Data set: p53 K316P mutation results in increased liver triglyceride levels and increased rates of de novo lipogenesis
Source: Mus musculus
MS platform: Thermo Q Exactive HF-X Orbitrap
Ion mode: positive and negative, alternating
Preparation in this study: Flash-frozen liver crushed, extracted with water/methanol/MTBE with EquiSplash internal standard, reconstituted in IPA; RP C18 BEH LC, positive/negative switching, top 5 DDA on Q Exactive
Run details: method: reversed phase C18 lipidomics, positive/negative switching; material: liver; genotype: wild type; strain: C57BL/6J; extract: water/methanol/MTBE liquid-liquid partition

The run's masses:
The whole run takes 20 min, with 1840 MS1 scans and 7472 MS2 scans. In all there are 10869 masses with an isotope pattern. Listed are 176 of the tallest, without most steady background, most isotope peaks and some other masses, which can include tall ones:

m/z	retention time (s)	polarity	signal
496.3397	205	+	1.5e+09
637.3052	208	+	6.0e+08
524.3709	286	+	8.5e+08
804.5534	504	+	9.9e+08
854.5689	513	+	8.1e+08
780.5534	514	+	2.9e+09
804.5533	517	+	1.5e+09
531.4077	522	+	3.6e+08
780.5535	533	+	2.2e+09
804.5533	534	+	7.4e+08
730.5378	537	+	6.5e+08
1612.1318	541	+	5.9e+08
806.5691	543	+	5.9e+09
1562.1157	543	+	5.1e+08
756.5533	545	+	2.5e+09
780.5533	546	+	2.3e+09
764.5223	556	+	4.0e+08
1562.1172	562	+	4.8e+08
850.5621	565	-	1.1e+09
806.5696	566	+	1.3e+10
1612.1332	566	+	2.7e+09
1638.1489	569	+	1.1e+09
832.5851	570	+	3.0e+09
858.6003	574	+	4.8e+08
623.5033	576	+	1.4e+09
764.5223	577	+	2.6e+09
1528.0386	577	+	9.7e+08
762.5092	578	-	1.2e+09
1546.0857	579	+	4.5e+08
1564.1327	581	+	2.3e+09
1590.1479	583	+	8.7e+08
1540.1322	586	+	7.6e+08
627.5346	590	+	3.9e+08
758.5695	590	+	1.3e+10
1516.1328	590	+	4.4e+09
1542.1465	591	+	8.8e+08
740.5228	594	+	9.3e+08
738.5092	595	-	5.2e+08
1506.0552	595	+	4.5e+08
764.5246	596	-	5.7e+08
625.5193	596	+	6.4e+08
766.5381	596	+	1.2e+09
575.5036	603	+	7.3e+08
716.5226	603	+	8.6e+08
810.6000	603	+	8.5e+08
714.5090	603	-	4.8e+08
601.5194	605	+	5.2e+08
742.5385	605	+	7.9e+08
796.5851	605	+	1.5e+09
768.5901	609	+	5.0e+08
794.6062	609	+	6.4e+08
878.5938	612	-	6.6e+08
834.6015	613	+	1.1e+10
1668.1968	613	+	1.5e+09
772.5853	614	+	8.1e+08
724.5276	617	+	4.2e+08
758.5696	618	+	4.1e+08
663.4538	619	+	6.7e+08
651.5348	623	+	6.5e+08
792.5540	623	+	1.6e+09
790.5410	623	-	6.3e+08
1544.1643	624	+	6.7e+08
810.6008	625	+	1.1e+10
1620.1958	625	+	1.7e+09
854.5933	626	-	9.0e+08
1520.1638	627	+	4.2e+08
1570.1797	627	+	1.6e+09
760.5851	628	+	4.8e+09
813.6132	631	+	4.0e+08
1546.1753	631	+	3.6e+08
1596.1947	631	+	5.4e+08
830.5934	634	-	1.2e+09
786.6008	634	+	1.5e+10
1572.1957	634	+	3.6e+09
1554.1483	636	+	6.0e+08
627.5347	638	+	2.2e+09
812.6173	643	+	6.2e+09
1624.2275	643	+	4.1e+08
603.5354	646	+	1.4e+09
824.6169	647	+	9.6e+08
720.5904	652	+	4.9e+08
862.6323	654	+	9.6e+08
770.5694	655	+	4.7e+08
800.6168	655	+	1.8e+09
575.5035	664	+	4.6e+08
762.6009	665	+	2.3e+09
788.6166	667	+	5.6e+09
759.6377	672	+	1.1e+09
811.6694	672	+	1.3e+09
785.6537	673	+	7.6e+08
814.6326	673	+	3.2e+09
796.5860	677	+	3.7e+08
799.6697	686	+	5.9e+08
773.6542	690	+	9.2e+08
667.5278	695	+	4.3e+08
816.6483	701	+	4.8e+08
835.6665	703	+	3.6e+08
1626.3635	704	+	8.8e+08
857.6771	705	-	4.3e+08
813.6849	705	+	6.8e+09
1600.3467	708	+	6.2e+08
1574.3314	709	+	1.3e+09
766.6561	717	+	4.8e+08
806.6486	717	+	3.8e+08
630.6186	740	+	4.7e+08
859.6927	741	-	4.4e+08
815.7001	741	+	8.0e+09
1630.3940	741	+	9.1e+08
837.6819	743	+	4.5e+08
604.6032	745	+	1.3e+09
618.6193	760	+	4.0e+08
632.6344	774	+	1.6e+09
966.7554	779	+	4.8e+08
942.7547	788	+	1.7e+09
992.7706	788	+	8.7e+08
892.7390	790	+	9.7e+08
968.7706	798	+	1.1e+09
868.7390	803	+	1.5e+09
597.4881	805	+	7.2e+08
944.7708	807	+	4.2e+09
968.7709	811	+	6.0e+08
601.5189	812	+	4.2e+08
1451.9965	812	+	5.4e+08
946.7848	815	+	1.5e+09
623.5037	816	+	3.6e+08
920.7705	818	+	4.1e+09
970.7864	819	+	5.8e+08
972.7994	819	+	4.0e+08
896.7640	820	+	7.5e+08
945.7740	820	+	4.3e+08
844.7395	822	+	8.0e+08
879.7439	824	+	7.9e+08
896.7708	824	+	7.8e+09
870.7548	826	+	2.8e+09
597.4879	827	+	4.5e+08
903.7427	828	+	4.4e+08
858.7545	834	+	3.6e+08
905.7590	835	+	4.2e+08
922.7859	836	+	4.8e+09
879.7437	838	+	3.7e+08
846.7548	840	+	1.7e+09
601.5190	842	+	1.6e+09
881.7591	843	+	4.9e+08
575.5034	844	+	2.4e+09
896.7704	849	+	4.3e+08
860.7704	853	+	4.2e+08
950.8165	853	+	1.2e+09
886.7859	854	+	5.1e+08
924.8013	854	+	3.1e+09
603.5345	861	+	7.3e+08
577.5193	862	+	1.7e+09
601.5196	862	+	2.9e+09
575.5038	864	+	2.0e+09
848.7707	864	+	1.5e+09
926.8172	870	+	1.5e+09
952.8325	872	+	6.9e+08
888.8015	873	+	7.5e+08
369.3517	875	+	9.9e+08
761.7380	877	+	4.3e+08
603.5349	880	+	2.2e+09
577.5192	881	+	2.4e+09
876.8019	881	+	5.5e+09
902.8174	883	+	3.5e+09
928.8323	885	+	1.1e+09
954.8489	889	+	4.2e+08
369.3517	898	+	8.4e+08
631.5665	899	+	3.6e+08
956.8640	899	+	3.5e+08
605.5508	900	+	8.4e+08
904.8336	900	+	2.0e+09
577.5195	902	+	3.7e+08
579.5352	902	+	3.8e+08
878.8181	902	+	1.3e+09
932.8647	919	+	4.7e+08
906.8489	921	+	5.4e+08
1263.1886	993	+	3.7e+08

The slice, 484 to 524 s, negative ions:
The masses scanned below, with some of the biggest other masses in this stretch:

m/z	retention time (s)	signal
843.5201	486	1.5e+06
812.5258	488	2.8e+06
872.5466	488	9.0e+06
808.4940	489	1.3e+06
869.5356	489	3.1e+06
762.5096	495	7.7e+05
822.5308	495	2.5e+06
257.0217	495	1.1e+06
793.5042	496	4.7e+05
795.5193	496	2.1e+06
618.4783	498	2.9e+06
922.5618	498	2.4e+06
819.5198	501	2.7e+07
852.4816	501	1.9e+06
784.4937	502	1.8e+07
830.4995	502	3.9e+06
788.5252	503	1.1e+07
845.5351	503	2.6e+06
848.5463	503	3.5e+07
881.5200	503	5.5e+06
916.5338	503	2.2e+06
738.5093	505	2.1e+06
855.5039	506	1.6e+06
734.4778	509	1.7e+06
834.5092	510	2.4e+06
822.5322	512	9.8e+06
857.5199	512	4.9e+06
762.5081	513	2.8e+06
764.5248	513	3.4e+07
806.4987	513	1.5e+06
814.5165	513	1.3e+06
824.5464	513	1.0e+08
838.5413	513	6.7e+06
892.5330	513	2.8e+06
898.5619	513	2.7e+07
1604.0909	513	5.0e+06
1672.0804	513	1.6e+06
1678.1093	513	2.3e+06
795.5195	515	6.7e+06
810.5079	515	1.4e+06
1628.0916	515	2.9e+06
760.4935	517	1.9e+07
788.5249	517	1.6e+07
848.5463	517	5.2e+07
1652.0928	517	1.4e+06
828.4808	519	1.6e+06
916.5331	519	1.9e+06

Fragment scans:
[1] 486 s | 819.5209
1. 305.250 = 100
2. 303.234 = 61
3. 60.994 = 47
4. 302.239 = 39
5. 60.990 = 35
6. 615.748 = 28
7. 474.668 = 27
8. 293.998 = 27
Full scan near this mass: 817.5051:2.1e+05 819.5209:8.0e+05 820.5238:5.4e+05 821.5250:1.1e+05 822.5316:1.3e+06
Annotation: Likely formula C46H77O10P ([M-H]-, ion C46H76O10P-). A better scan would help confirm this.
Annotated peaks:
  m/z 305.250 C20H33O2-
  m/z 303.234 C20H31O2-
  m/z 60.994 CHO3-

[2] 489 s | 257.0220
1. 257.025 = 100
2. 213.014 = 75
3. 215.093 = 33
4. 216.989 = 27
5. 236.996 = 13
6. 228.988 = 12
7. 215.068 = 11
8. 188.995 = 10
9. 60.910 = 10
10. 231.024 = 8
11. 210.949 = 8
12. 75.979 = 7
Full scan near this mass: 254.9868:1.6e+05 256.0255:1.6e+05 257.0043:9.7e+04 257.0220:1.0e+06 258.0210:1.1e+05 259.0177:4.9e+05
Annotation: Probably not a sample metabolite as such: nickel adduct ion, NiC6H16N2O3Cl-. A better scan would help confirm this.

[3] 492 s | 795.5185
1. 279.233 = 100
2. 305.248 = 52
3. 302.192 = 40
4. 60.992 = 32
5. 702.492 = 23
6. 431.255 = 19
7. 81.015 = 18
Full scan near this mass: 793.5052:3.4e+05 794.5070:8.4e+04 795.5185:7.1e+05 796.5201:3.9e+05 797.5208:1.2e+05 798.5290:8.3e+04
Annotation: Ion formula probably C44H76O10P-. A better scan would help confirm this.

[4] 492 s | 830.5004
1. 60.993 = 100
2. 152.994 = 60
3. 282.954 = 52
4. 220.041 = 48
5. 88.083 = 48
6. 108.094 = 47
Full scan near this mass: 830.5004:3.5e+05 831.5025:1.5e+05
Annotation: Probably PE 40:9, C45H72NO8P, as [M+HCOO]-. Another ion of the same compound would help confirm this.
Annotated peaks:
  m/z 60.993 CHO3-

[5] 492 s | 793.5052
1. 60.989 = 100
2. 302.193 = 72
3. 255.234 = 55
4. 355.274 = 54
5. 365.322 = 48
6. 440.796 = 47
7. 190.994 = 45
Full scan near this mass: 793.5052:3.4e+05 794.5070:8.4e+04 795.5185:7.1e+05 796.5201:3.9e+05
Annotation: Ion formula probably C44H74O10P-. A better scan would help confirm this. Some main peaks are unassigned, so the spectrum may be mixed.

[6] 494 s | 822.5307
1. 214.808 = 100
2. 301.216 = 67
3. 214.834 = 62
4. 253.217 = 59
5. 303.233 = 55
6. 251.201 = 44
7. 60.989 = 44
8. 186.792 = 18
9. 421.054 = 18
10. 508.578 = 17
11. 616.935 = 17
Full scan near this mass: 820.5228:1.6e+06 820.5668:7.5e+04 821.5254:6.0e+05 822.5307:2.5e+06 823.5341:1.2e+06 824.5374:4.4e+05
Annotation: Ion formula probably C45H77NO10P-.

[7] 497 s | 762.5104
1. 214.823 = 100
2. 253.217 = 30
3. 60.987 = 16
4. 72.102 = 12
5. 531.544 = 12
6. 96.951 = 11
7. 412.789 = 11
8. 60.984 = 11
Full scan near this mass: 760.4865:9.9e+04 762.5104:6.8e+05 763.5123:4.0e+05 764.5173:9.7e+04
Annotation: Ion formula probably C43H73NO8P-. A better scan would help confirm this. Some main peaks are unassigned, so the spectrum may be mixed.

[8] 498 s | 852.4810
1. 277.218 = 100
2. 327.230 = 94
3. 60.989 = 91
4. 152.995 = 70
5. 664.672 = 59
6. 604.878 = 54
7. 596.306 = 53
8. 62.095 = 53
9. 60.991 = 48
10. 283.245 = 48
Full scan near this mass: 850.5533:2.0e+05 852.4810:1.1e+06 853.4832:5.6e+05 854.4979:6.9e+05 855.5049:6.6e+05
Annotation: Elutes with scan 4, and together they fit one molecule, C45H72NO8P, as [M+HCOO]- there and [M-H+HCOONa]- here. That would make the ion C46H72NNaO10P-.

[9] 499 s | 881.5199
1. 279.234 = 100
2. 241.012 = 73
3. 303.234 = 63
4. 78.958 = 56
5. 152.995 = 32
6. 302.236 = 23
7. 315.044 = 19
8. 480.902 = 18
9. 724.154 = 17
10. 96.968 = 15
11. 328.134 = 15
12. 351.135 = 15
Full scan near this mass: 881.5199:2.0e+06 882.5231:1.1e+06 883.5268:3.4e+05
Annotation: Lipid: PI 18:2_20:4 (C47H79O13P, [M-H]-).
Annotated peaks:
  m/z 328.134 C19H20O5-•
  m/z 315.044 C16H12O5P-
  m/z 303.234 C20H31O2-
  m/z 279.234 C18H31O2-

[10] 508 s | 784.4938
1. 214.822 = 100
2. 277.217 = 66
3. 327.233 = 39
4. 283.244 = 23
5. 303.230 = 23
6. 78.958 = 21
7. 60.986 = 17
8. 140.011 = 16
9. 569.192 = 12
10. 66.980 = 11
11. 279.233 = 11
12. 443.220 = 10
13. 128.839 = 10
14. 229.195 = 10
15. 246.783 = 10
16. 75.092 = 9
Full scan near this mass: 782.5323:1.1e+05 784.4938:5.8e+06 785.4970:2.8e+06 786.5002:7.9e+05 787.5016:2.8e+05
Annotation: This mass peaks at the same time as that of scan 4, and together they fit one molecule, C45H72NO8P, as [M+HCOO]- there and [M-H]- here. That would make the ion C45H71NO8P-.

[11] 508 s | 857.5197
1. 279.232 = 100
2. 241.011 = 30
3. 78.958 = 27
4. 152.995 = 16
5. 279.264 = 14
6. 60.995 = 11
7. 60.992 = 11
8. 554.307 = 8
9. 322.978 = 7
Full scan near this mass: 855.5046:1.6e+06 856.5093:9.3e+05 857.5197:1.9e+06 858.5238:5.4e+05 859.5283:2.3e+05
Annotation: Ion formula probably C45H78O13P-. A better scan would help confirm this.

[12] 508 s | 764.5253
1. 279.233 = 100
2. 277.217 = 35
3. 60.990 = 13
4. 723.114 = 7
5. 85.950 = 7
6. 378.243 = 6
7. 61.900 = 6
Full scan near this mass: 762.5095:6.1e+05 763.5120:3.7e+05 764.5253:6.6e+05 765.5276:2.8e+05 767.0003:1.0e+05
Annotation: Ion formula C43H75NO8P-; adduct and structure open.

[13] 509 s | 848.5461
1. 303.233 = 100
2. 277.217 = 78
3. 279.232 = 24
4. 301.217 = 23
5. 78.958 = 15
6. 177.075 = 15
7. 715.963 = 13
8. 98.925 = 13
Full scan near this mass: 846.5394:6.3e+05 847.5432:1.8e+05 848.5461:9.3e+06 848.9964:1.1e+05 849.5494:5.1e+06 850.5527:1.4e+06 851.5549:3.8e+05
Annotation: Ion formula probably C47H79NO10P-. A better scan would help confirm this.

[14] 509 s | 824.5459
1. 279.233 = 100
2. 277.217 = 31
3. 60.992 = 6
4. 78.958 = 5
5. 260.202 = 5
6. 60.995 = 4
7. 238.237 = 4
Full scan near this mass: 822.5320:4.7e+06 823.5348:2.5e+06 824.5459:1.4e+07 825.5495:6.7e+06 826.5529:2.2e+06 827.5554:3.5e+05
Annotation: Likely formula C44H78NO8P ([M+HCOO]-, ion C45H79NO10P-). Likely class: Glycerophospholipids.
Annotated peaks:
  m/z 279.233 C18H31O2-

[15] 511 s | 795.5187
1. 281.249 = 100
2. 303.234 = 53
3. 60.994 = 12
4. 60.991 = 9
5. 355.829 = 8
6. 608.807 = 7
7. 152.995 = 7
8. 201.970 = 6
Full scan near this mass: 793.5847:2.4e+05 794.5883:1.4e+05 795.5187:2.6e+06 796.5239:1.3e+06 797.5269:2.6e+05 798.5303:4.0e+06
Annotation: Fragments are those of a phosphatidylglycerol (or its isomer BMP). Mass fits PG 18:1_20:4, C44H77O10P, as [M-H]-.
Annotated peaks:
  m/z 303.234 C20H31O2-
  m/z 281.249 C18H33O2-

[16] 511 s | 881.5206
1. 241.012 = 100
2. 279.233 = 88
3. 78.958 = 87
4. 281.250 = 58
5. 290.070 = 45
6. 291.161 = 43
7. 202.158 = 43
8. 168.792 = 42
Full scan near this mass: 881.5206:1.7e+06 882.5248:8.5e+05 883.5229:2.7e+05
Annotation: Ion formula probably C47H78O13P-.

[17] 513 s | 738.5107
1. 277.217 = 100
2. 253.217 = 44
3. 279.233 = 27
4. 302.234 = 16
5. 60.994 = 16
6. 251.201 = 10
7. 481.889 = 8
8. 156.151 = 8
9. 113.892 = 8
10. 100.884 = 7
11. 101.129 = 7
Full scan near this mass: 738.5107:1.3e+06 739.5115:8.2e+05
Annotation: Likely formula C41H74NO8P ([M-H]-, ion C41H73NO8P-). Likely class: Glycerophospholipids. A better scan would help confirm this.
Annotated peaks:
  m/z 302.234 C16H32NO4-
  m/z 277.217 C18H29O2-

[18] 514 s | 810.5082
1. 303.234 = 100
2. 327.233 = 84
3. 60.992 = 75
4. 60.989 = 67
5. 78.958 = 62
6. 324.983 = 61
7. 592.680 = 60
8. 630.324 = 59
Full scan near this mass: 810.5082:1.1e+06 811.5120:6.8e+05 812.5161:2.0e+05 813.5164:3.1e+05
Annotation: Probably PE 42:10, C47H74NO8P, as [M-H]-.

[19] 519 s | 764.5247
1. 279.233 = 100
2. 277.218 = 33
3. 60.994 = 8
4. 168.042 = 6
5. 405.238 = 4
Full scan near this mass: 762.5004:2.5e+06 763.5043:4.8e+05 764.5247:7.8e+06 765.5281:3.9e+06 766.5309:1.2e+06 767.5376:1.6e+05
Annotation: Likely formula C43H76NO8P ([M-H]-, ion C43H75NO8P-). Likely class: Glycerophospholipids.
Annotated peaks:
  m/z 279.233 C18H31O2-
  m/z 277.218 C18H29O2-
  m/z 60.994 CHO3-

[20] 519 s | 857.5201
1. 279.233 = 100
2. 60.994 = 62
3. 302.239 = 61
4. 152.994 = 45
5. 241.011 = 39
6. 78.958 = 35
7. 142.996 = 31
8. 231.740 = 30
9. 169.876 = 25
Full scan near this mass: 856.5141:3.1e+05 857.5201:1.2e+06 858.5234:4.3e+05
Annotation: Ion formula probably C45H78O13P-.

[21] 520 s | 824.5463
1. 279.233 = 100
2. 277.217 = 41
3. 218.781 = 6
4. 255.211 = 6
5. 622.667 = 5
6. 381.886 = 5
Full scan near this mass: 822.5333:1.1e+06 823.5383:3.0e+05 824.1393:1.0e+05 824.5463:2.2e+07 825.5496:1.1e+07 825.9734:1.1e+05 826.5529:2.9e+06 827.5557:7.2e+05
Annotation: Probably PC 36:5, C44H78NO8P, as [M+HCOO]-.
Annotated peaks:
  m/z 279.233 C18H31O2-
  m/z 277.217 C18H29O2-

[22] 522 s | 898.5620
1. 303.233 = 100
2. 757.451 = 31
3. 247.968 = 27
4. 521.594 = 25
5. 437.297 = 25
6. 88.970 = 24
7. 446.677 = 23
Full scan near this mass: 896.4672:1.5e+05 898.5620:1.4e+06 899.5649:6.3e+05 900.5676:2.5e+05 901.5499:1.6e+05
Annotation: Ion formula probably C51H81NO10P-. A better scan would help confirm this.

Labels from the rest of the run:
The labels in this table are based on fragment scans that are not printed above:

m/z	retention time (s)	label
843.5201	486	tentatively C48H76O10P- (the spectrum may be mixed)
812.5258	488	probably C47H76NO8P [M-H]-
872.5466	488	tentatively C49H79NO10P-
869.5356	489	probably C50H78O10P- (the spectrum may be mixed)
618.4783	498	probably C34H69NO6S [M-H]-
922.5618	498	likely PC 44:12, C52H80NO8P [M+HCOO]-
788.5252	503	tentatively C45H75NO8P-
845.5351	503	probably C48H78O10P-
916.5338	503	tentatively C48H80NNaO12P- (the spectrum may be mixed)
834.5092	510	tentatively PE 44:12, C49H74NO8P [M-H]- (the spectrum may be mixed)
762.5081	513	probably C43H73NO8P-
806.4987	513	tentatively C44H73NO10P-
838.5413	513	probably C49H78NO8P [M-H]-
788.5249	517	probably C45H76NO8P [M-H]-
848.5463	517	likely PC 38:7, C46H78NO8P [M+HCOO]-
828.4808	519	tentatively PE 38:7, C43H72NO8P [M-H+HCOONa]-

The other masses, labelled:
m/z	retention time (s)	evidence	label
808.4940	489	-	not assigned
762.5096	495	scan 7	tentatively C43H73NO8P- (the spectrum may be mixed)
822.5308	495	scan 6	tentatively C45H77NO10P-
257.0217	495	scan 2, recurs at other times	probably a nickel adduct ion (perhaps background, or a peak's tail)
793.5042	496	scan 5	tentatively C44H74O10P- (the spectrum may be mixed)
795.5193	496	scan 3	tentatively C44H76O10P-
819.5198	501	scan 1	probably C46H77O10P [M-H]-
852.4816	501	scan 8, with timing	probably [M-H+HCOONa]- of the molecule that gives 830.4995 (likely PE 40:9)
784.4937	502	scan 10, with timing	probably [M-H]- of the molecule that gives 830.4995 (likely PE 40:9)
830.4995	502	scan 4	likely PE 40:9, C45H72NO8P [M+HCOO]-
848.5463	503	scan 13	tentatively C47H79NO10P-
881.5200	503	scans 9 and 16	PI 18:2_20:4, C47H79O13P [M-H]-
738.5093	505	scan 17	probably C41H74NO8P [M-H]-
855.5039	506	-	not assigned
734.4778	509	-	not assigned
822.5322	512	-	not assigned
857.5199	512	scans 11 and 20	tentatively C45H78O13P-
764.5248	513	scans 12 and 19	probably C43H76NO8P [M-H]-
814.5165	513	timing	probably [M+Cl]- of the molecule that gives 824.5464 (likely PC 36:5)
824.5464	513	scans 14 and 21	likely PC 36:5, C44H78NO8P [M+HCOO]-
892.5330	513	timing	probably [M+HCOO+HCOONa]- of the molecule that gives 824.5464 (likely PC 36:5)
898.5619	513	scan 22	tentatively C51H81NO10P-
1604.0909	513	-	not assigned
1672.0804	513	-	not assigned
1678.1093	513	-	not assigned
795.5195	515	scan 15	PG 18:1_20:4 or its isomer BMP, C44H77O10P [M-H]-
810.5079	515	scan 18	likely PE 42:10, C47H74NO8P [M-H]-
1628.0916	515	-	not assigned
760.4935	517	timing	probably [M-H]- of the molecule that gives 828.4808 (tentatively PE 38:7)
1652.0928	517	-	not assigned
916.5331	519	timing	probably [M+HCOO+HCOONa]- of the molecule that gives 848.5463 (likely PC 38:7)

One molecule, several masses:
- At 502 s, 3 masses probably come from one molecule, likely PE 40:9 (C45H72NO8P): 830.4995 [M+HCOO]-, 784.4937 [M-H]- and 852.4816 [M-H+HCOONa]-.
- At 513 s, 3 masses probably come from one molecule, likely PC 36:5 (C44H78NO8P): 824.5464 [M+HCOO]-, 814.5165 [M+Cl]- and 892.5330 [M+HCOO+HCOONa]-.
- At 517 s, 2 masses probably come from one molecule, likely PC 38:7 (C46H78NO8P): 848.5463 [M+HCOO]- and 916.5331 [M+HCOO+HCOONa]-.
- At 519 s, 2 masses probably come from one molecule, tentatively PE 38:7 (C43H72NO8P): 828.4808 [M-H+HCOONa]- and 760.4935 [M-H]-.